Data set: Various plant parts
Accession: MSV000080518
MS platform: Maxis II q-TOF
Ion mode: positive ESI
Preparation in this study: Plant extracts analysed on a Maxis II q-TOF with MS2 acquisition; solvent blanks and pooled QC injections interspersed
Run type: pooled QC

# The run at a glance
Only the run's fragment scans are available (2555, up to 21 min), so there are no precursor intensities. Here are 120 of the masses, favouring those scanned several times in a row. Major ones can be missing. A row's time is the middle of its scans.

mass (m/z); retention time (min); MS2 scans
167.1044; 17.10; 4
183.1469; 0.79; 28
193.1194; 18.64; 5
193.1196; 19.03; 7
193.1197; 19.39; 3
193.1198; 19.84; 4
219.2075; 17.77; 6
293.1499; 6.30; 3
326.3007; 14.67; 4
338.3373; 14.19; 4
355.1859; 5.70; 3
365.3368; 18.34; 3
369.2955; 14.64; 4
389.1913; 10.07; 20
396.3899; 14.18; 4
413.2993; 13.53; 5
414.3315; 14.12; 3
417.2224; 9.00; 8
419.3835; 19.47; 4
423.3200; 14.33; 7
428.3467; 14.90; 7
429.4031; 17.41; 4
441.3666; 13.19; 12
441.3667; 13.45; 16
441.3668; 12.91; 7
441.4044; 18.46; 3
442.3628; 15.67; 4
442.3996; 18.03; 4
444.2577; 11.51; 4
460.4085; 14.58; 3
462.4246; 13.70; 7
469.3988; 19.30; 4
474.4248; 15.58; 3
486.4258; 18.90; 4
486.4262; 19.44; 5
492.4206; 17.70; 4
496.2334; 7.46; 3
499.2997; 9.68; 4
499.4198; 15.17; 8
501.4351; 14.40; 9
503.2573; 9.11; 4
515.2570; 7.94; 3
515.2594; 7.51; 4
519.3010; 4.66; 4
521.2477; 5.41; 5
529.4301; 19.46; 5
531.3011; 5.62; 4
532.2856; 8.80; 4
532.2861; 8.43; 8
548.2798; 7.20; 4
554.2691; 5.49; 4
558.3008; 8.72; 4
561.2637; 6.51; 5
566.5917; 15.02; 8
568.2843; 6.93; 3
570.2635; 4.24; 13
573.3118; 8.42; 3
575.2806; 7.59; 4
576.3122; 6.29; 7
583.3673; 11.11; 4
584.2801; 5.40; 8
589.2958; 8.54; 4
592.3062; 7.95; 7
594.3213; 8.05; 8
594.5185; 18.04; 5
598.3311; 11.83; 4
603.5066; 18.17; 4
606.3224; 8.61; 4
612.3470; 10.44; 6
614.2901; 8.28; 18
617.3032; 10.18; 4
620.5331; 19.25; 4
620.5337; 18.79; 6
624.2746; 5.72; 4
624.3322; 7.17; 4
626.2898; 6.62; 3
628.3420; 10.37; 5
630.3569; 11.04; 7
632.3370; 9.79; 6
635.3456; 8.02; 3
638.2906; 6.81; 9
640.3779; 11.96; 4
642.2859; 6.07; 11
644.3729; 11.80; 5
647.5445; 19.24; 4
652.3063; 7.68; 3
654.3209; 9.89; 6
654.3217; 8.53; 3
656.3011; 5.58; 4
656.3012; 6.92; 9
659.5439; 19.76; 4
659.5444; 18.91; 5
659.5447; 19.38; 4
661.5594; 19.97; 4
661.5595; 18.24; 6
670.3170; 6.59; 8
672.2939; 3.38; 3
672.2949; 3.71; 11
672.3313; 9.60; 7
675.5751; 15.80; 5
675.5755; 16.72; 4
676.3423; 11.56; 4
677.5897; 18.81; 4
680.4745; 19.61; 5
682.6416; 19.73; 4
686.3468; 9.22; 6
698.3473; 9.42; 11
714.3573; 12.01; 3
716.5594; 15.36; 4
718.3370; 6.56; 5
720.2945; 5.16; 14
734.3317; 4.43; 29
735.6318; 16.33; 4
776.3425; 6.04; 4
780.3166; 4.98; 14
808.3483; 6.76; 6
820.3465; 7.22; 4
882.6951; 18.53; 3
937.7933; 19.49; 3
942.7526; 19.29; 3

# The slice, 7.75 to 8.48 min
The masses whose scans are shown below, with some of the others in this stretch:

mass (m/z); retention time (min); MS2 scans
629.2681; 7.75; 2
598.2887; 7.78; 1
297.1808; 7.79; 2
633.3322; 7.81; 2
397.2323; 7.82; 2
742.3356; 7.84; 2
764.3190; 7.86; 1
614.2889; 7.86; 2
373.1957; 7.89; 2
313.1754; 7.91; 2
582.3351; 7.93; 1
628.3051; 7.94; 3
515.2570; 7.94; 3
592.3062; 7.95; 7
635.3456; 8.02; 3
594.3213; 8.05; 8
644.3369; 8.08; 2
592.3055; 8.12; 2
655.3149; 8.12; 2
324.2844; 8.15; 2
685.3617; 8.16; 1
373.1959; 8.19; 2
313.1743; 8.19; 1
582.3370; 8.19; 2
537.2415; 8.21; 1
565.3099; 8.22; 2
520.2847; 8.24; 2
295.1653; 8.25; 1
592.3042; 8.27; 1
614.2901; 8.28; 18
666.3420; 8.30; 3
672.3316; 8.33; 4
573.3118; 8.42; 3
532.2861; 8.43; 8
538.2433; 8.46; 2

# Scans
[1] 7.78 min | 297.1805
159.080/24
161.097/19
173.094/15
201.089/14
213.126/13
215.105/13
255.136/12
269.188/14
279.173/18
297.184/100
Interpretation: Tentative composition C20H25O2+.
Peaks: 297.184: precursor; 279.173: C20H23O+; 269.188: C19H25O+; 255.136: C17H19O2+; 215.105: C14H15O2+; 213.126: C15H17O+; 201.089: C13H13O2+; 173.094: C12H13O+; 161.097: C11H13O+; 159.080: C11H11O+

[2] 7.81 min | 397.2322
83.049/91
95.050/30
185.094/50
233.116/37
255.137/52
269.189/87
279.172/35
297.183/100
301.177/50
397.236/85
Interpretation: Composition C25H33O4+; not identified further.
Chance of each structure for C25H34O5 [M+H-H2O]+: CC(C)=CCCC1(C)C=CC(OC(=O)C=C(C)C)C(C)(O)C=CC(=O)C(C=O)=CC1 (0.10); other (0.90)
Peaks: 397.236: precursor; 301.177: C19H25O3+; 297.183: C20H25O2+; 279.172: C20H23O+; 269.189: C19H25O+; 255.137: C17H19O2+; 233.116: C14H17O3+; 185.094: C13H13O+; 95.050: C6H7O+; 83.049: C5H7O+

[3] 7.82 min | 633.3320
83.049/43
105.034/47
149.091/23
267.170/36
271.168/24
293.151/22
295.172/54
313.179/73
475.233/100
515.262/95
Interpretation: Tentative composition C33H49N2O10+. This ion alone may not settle the call.
Peaks: 271.168: C18H23O2+; 267.170: C14H23N2O3+; 149.091: C5H13N2O3+; 105.034: C7H5O+; 83.049: C5H7O+

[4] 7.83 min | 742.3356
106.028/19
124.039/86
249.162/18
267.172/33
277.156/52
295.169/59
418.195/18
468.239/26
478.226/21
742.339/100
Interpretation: Likely formula C39H51NO13 ([M+H]+, ion C39H52NO13+).
Peaks: 742.339: precursor; 418.195: C15H32NO12+; 295.169: C20H23O2+; 277.156: C20H21O+; 267.172: C19H23O+; 249.162: C19H21+; 124.039: C6H6NO2+; 106.028: C6H4NO+

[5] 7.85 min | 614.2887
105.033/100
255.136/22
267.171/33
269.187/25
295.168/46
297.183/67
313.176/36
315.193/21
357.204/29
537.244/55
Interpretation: Likely formula C33H40O10 ([M+NH4]+, ion C33H44NO10+). A better scan would help confirm this.
Peaks: 537.244: C31H37O8+; 357.204: C22H29O4+; 315.193: C20H27O3+; 313.176: C20H25O3+; 297.183: C20H25O2+; 295.168: C20H23O2+; 269.187: C19H25O+; 267.171: C19H23O+; 255.136: C17H19O2+; 105.033: C7H5O+

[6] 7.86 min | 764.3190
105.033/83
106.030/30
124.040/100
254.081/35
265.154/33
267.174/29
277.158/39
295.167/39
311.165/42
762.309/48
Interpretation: Comes out with scan 4, and together they fit one molecule, C39H51NO13, as [M+H]+ there and [M+Na]+ here. The ion is then C39H51NNaO13+.
Peaks: 311.165: C20H23O3+; 265.154: C17H22NaO+; 124.040: C6H6NO2+

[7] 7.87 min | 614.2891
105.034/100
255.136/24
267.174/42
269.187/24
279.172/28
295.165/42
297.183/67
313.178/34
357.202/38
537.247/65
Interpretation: Likely formula C33H40O10 ([M+NH4]+, ion C33H44NO10+). A better scan would help confirm this.
Peaks: 537.247: C31H37O8+; 357.202: C22H29O4+; 313.178: C20H25O3+; 297.183: C20H25O2+; 295.165: C20H23O2+; 279.172: C20H23O+; 269.187: C19H25O+; 267.174: C19H23O+; 255.136: C17H19O2+; 105.034: C7H5O+

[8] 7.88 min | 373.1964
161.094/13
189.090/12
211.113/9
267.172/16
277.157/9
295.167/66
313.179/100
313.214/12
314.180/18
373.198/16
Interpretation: Likely formula C22H28O5 ([M+H]+, ion C22H29O5+).
Peaks: 373.198: precursor; 313.179: C20H25O3+; 295.167: C20H23O2+; 277.157: C20H21O+; 267.172: C19H23O+; 211.113: C15H15O+; 189.090: C12H13O2+; 161.094: C11H13O+

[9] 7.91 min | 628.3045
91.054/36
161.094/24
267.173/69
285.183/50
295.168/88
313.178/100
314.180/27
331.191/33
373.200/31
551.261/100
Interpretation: Likely formula C34H42O10 ([M+NH4]+, ion C34H46NO10+).
Peaks: 551.261: C32H39O8+; 373.200: C22H29O5+; 331.191: C20H27O4+; 313.178: C20H25O3+; 295.168: C20H23O2+; 285.183: C19H25O2+; 267.173: C19H23O+; 161.094: C11H13O+; 91.054: C7H7+

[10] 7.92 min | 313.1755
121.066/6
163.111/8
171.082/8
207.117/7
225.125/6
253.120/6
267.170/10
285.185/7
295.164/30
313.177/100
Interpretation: Candidate ion formulas, none certain: C18H26NaO3+, score 0.09. Losses from the precursor: H2O to 295.164, CH2O2 to 267.170.

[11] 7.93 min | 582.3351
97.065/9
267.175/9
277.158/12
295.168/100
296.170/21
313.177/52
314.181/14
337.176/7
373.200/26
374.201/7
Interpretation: Likely formula C30H44O10 ([M+NH4]+, ion C30H48NO10+).
Peaks: 373.200: C22H29O5+; 313.177: C20H25O3+; 295.168: C20H23O2+; 277.158: C20H21O+; 267.175: C19H23O+; 97.065: C6H9O+

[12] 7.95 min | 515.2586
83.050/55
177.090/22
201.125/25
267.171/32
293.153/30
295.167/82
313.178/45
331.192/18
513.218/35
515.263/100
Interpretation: Tentative composition C29H39O8+. A better scan would help confirm this.
Peaks: 515.263: precursor; 331.192: C20H27O4+; 313.178: C20H25O3+; 295.167: C20H23O2+; 293.153: C20H21O2+; 267.171: C19H23O+; 201.125: C14H17O+; 177.090: C11H13O2+; 83.050: C5H7O+

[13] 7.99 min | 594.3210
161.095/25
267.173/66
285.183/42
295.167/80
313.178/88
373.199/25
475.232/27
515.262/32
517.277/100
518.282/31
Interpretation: Tentatively CCC(C)C(=O)OC1C(C)C(=O)C23CC(C)C(OC(C)=O)C2(C=C(C)C(OC(C)=O)C(OC(C)=O)C2C1C2(C)C)O3 or a related isomer (C31H44O10, [M+NH4]+).
Peaks: 517.277: C29H41O8+; 515.262: C29H39O8+; 475.232: C26H35O8+; 373.199: C22H29O5+; 313.178: C20H25O3+; 295.167: C20H23O2+; 285.183: C19H25O2+; 267.173: C19H23O+; 161.095: C11H13O+

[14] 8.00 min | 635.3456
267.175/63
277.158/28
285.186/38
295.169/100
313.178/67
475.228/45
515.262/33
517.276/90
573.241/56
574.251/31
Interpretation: Tentative composition C34H51O11+.
Peaks: 517.276: C29H41O8+; 515.262: C29H39O8+; 475.228: C26H35O8+; 313.178: C20H25O3+; 295.169: C20H23O2+; 285.186: C19H25O2+; 277.158: C20H21O+; 267.175: C19H23O+

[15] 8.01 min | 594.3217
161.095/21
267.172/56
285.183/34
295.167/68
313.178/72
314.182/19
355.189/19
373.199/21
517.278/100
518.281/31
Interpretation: Tentatively CCC(C)C(=O)OC1C(C)C(=O)C23CC(C)C(OC(C)=O)C2(C=C(C)C(OC(C)=O)C(OC(C)=O)C2C1C2(C)C)O3 or a related isomer (C31H44O10, [M+NH4]+).
Peaks: 517.278: C29H41O8+; 373.199: C22H29O5+; 355.189: C22H27O4+; 313.178: C20H25O3+; 295.167: C20H23O2+; 285.183: C19H25O2+; 267.172: C19H23O+; 161.095: C11H13O+

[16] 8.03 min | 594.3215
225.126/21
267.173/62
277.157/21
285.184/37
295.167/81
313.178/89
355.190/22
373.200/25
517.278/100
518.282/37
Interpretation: Tentatively CCC(C)C(=O)OC1C(C)C(=O)C23CC(C)C(OC(C)=O)C2(C=C(C)C(OC(C)=O)C(OC(C)=O)C2C1C2(C)C)O3 or a related isomer (C31H44O10, [M+NH4]+).
Peaks: 517.278: C29H41O8+; 373.200: C22H29O5+; 355.190: C22H27O4+; 313.178: C20H25O3+; 295.167: C20H23O2+; 285.184: C19H25O2+; 277.157: C20H21O+; 267.173: C19H23O+; 225.126: C16H17O+

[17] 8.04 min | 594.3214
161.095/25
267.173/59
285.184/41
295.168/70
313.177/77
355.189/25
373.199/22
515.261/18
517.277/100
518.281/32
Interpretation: Tentatively CCC(C)C(=O)OC1C(C)C(=O)C23CC(C)C(OC(C)=O)C2(C=C(C)C(OC(C)=O)C(OC(C)=O)C2C1C2(C)C)O3 or a related isomer (C31H44O10, [M+NH4]+).
Peaks: 517.277: C29H41O8+; 515.261: C29H39O8+; 373.199: C22H29O5+; 355.189: C22H27O4+; 313.177: C20H25O3+; 295.168: C20H23O2+; 285.184: C19H25O2+; 267.173: C19H23O+; 161.095: C11H13O+

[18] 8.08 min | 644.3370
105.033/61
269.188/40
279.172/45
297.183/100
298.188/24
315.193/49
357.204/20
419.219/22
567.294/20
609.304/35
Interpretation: Tentative composition C35H50NO10+. A better scan would help confirm this.
Peaks: 609.304: C35H45O9+; 567.294: C33H43O8+; 419.219: C27H31O4+; 357.204: C22H29O4+; 315.193: C20H27O3+; 297.183: C20H25O2+; 279.172: C20H23O+; 269.188: C19H25O+; 105.033: C7H5O+

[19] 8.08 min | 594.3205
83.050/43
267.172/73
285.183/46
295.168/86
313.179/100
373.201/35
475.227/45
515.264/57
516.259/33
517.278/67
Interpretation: Tentative composition C31H46NO10+. The selected precursor is its M+2 isotope peak.

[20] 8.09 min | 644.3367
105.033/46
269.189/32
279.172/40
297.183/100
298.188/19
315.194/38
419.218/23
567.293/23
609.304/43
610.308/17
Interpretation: Likely formula C35H46O10 ([M+NH4]+, ion C35H50NO10+).
Peaks: 609.304: C35H45O9+; 567.293: C33H43O8+; 419.218: C27H31O4+; 315.194: C20H27O3+; 297.183: C20H25O2+; 279.172: C20H23O+; 269.189: C19H25O+; 105.033: C7H5O+

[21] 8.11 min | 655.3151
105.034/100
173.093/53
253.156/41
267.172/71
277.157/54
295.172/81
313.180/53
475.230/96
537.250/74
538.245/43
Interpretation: Candidate ion formulas, none certain: C40H44N2NaO5+, score 0.32.

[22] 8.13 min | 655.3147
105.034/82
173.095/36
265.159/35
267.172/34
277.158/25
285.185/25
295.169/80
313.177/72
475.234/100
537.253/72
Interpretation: Tentative composition C35H47N2O10+. This ion alone may not settle the call.
Peaks: 295.169: C20H23O2+; 285.185: C19H25O2+; 277.158: C20H21O+; 265.159: C19H21O+; 173.095: C12H13O+; 105.034: C7H5O+

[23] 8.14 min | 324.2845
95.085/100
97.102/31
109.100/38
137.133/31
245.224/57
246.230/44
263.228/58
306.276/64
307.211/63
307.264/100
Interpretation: Losses from the precursor: H2O to 306.276. By mass alone: 97.102 C7H13+.

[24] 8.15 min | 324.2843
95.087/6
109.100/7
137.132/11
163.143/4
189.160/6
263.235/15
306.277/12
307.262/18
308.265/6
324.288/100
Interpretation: By mass alone: 95.087 C7H11+.

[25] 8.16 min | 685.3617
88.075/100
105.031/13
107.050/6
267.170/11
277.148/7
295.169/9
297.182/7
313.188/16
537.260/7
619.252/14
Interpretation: Tentative composition C37H53N2O10+. This ion alone may not settle the call.
Peaks: 295.169: C20H23O2+; 267.170: C14H23N2O3+; 107.050: C7H7O+; 105.031: C2H5N2O3+; 88.075: C4H10NO+

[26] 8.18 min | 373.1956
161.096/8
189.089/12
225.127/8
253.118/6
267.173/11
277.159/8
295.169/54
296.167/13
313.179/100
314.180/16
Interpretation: Likely formula C22H28O5 ([M+H]+, ion C22H29O5+).
Peaks: 313.179: C20H25O3+; 295.169: C20H23O2+; 277.159: C20H21O+; 267.173: C19H23O+; 225.127: C16H17O+; 189.089: C12H13O2+; 161.096: C11H13O+

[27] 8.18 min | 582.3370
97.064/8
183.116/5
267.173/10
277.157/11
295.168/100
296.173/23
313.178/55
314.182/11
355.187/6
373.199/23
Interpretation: Likely formula C34H44O7 ([M+NH4]+, ion C34H48NO7+). A better scan would help confirm this.
Peaks: 373.199: C22H29O5+; 355.187: C22H27O4+; 313.178: C20H25O3+; 295.168: C20H23O2+; 277.157: C20H21O+; 267.173: C19H23O+; 183.116: C14H15+; 97.064: C6H9O+

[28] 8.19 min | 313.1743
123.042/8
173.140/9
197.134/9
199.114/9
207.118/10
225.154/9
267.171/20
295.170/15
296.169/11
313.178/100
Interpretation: Losses from the precursor: CH2O2 to 267.171.

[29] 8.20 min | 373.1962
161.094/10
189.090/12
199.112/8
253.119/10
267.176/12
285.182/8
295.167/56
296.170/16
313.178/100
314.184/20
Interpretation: Likely formula C22H28O5 ([M+H]+, ion C22H29O5+).
Peaks: 313.178: C20H25O3+; 295.167: C20H23O2+; 285.182: C19H25O2+; 267.176: C19H23O+; 253.119: C17H17O2+; 199.112: C14H15O+; 189.090: C12H13O2+; 161.094: C11H13O+

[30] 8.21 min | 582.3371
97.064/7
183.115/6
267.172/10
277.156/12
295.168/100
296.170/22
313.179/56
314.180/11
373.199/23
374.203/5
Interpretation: Likely formula C34H44O7 ([M+NH4]+, ion C34H48NO7+). A better scan would help confirm this.
Peaks: 373.199: C22H29O5+; 313.179: C20H25O3+; 295.168: C20H23O2+; 277.156: C20H21O+; 267.172: C19H23O+; 183.115: C14H15+; 97.064: C6H9O+

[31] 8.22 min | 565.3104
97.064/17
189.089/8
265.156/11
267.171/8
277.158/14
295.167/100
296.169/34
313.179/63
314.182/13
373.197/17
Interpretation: Elutes with scan 27, and together they fit one molecule, C34H44O7, as [M+NH4]+ there and [M+H]+ here. That would make the ion C34H45O7+.
Peaks: 373.197: C22H29O5+; 313.179: C20H25O3+; 295.167: C20H23O2+; 277.158: C20H21O+; 267.171: C19H23O+; 265.156: C19H21O+; 189.089: C12H13O2+; 97.064: C6H9O+

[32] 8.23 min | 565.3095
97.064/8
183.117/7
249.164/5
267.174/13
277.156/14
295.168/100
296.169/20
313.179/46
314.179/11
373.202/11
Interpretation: Appears at about the same time as scan 27, and together they fit one molecule, C34H44O7, as [M+NH4]+ there and [M+H]+ here. The ion is then C34H45O7+.
Peaks: 373.202: C22H29O5+; 313.179: C20H25O3+; 295.168: C20H23O2+; 277.156: C20H21O+; 267.174: C19H23O+; 249.164: C19H21+; 183.117: C14H15+; 97.064: C6H9O+

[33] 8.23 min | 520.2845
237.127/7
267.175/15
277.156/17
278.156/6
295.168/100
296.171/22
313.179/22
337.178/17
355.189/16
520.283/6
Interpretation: Likely formula C28H38O8 ([M+NH4]+, ion C28H42NO8+).
Peaks: 355.189: C22H27O4+; 313.179: C20H25O3+; 295.168: C20H23O2+; 277.156: C20H21O+; 267.175: C19H23O+; 237.127: C17H17O+

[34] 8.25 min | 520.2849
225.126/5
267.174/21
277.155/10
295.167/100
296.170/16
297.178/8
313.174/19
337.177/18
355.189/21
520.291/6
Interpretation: Likely formula C28H38O8 ([M+NH4]+, ion C28H42NO8+).
Peaks: 520.291: precursor; 355.189: C22H27O4+; 295.167: C20H23O2+; 267.174: C19H23O+; 225.126: C16H17O+

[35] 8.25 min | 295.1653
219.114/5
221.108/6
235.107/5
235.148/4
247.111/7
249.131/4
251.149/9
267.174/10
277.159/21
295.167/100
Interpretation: Composition C20H23O2+; not identified further. A better scan would help confirm this.
Peaks: 295.167: precursor; 277.159: C20H21O+; 267.174: C19H23O+; 247.111: C18H15O+; 235.148: C18H19+; 219.114: C17H15+

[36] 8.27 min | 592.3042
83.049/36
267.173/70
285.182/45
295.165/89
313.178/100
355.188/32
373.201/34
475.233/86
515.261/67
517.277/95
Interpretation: Composition C31H46NO10+; not identified further.
Peaks: 517.277: C29H41O8+; 515.261: C29H39O8+; 475.233: C26H35O8+; 373.201: C22H29O5+; 355.188: C22H27O4+; 313.178: C20H25O3+; 295.165: C20H23O2+; 285.182: C19H25O2+; 267.173: C19H23O+; 83.049: C5H7O+

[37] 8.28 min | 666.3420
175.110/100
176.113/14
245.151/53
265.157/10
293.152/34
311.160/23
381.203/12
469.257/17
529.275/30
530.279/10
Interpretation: Tentative composition C34H52NO12+.
Peaks: 529.275: C30H41O8+; 469.257: C28H37O6+; 381.203: C24H29O4+; 311.160: C20H23O3+; 293.152: C20H21O2+; 265.157: C19H21O+; 245.151: C16H21O2+; 175.110: C12H15O+

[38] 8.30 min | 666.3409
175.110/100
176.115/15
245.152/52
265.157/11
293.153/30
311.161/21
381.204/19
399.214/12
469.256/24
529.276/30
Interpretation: Tentative composition C34H52NO12+.
Peaks: 529.276: C30H41O8+; 469.256: C28H37O6+; 399.214: C24H31O5+; 381.204: C24H29O4+; 311.161: C20H23O3+; 293.153: C20H21O2+; 265.157: C19H21O+; 245.152: C16H21O2+; 175.110: C12H15O+

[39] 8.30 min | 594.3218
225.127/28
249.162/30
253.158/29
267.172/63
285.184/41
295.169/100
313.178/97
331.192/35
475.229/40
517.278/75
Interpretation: Tentatively CCC(C)C(=O)OC1C(C)C(=O)C23CC(C)C(OC(C)=O)C2(C=C(C)C(OC(C)=O)C(OC(C)=O)C2C1C2(C)C)O3 or a related isomer (C31H44O10, [M+NH4]+).
Peaks: 517.278: C29H41O8+; 475.229: C26H35O8+; 331.192: C20H27O4+; 313.178: C20H25O3+; 295.169: C20H23O2+; 285.184: C19H25O2+; 267.172: C19H23O+; 253.158: C18H21O+; 249.162: C19H21+; 225.127: C16H17O+

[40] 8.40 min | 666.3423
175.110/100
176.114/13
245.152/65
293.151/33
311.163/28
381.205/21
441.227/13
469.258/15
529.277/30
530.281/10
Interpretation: Tentative composition C34H52NO12+.
Peaks: 529.277: C30H41O8+; 381.205: C24H29O4+; 311.163: C20H23O3+; 293.151: C20H21O2+; 245.152: C16H21O2+; 175.110: C12H15O+

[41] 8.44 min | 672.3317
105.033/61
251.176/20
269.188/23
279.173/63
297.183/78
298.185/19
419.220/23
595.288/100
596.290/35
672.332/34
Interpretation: Not annotated.

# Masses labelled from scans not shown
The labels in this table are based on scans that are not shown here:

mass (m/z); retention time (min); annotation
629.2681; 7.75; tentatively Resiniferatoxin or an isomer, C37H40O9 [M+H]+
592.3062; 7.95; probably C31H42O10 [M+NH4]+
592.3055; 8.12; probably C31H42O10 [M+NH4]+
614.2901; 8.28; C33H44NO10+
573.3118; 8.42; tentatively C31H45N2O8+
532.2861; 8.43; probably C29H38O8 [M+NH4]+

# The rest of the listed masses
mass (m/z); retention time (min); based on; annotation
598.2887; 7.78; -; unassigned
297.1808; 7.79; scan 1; tentatively C20H25O2+
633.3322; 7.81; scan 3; tentatively C33H49N2O10+
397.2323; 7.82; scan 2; C25H33O4+
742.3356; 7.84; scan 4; probably C39H51NO13 [M+H]+
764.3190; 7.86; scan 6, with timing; probably [M+Na]+ of the molecule that gives 742.3356 (C39H51NO13)
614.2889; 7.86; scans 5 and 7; probably C33H40O10 [M+NH4]+
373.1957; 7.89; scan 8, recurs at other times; probably C22H28O5 [M+H]+ (perhaps background, or a peak's tail)
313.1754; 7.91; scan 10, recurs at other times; unassigned (perhaps background, or a peak's tail)
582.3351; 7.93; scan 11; probably C30H44O10 [M+NH4]+
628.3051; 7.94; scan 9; probably C34H42O10 [M+NH4]+
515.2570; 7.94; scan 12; tentatively C29H39O8+
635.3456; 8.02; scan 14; tentatively C34H51O11+
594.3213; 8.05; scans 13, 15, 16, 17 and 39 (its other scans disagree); tentatively CCC(C)C(=O)OC1C(C)C(=O)C23CC(C)C(OC(C)=O)C2(C=C(C)C(OC(C)=O)C(OC(C)=O)C2C1C2(C)C)O3 or an isomer, C31H44O10 [M+NH4]+
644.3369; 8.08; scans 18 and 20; probably C35H46O10 [M+NH4]+
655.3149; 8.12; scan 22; tentatively C35H47N2O10+
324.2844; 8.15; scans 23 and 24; unassigned
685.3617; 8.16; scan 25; tentatively C37H53N2O10+
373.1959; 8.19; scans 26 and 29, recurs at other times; probably C22H28O5 [M+H]+ (perhaps background, or a peak's tail)
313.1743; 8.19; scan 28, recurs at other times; unassigned (perhaps background, or a peak's tail)
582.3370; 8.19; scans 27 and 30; probably C34H44O7 [M+NH4]+
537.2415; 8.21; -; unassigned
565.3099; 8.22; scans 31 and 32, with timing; probably [M+H]+ of the molecule that gives 582.3370 (C34H44O7)
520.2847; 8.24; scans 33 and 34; probably C28H38O8 [M+NH4]+
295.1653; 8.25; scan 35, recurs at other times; probably C20H23O2+ (perhaps background, or a peak's tail)
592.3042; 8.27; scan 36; C31H46NO10+
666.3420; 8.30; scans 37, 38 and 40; tentatively C34H52NO12+
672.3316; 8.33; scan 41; unassigned
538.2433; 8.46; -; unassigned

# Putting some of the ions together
- At 7.84 min, 2 masses probably come from one molecule, C39H51NO13: 742.3356 [M+H]+ and 764.3190 [M+Na]+.
- At 8.19 min, 2 masses probably come from one molecule, C34H44O7: 582.3370 [M+NH4]+ and 565.3099 [M+H]+.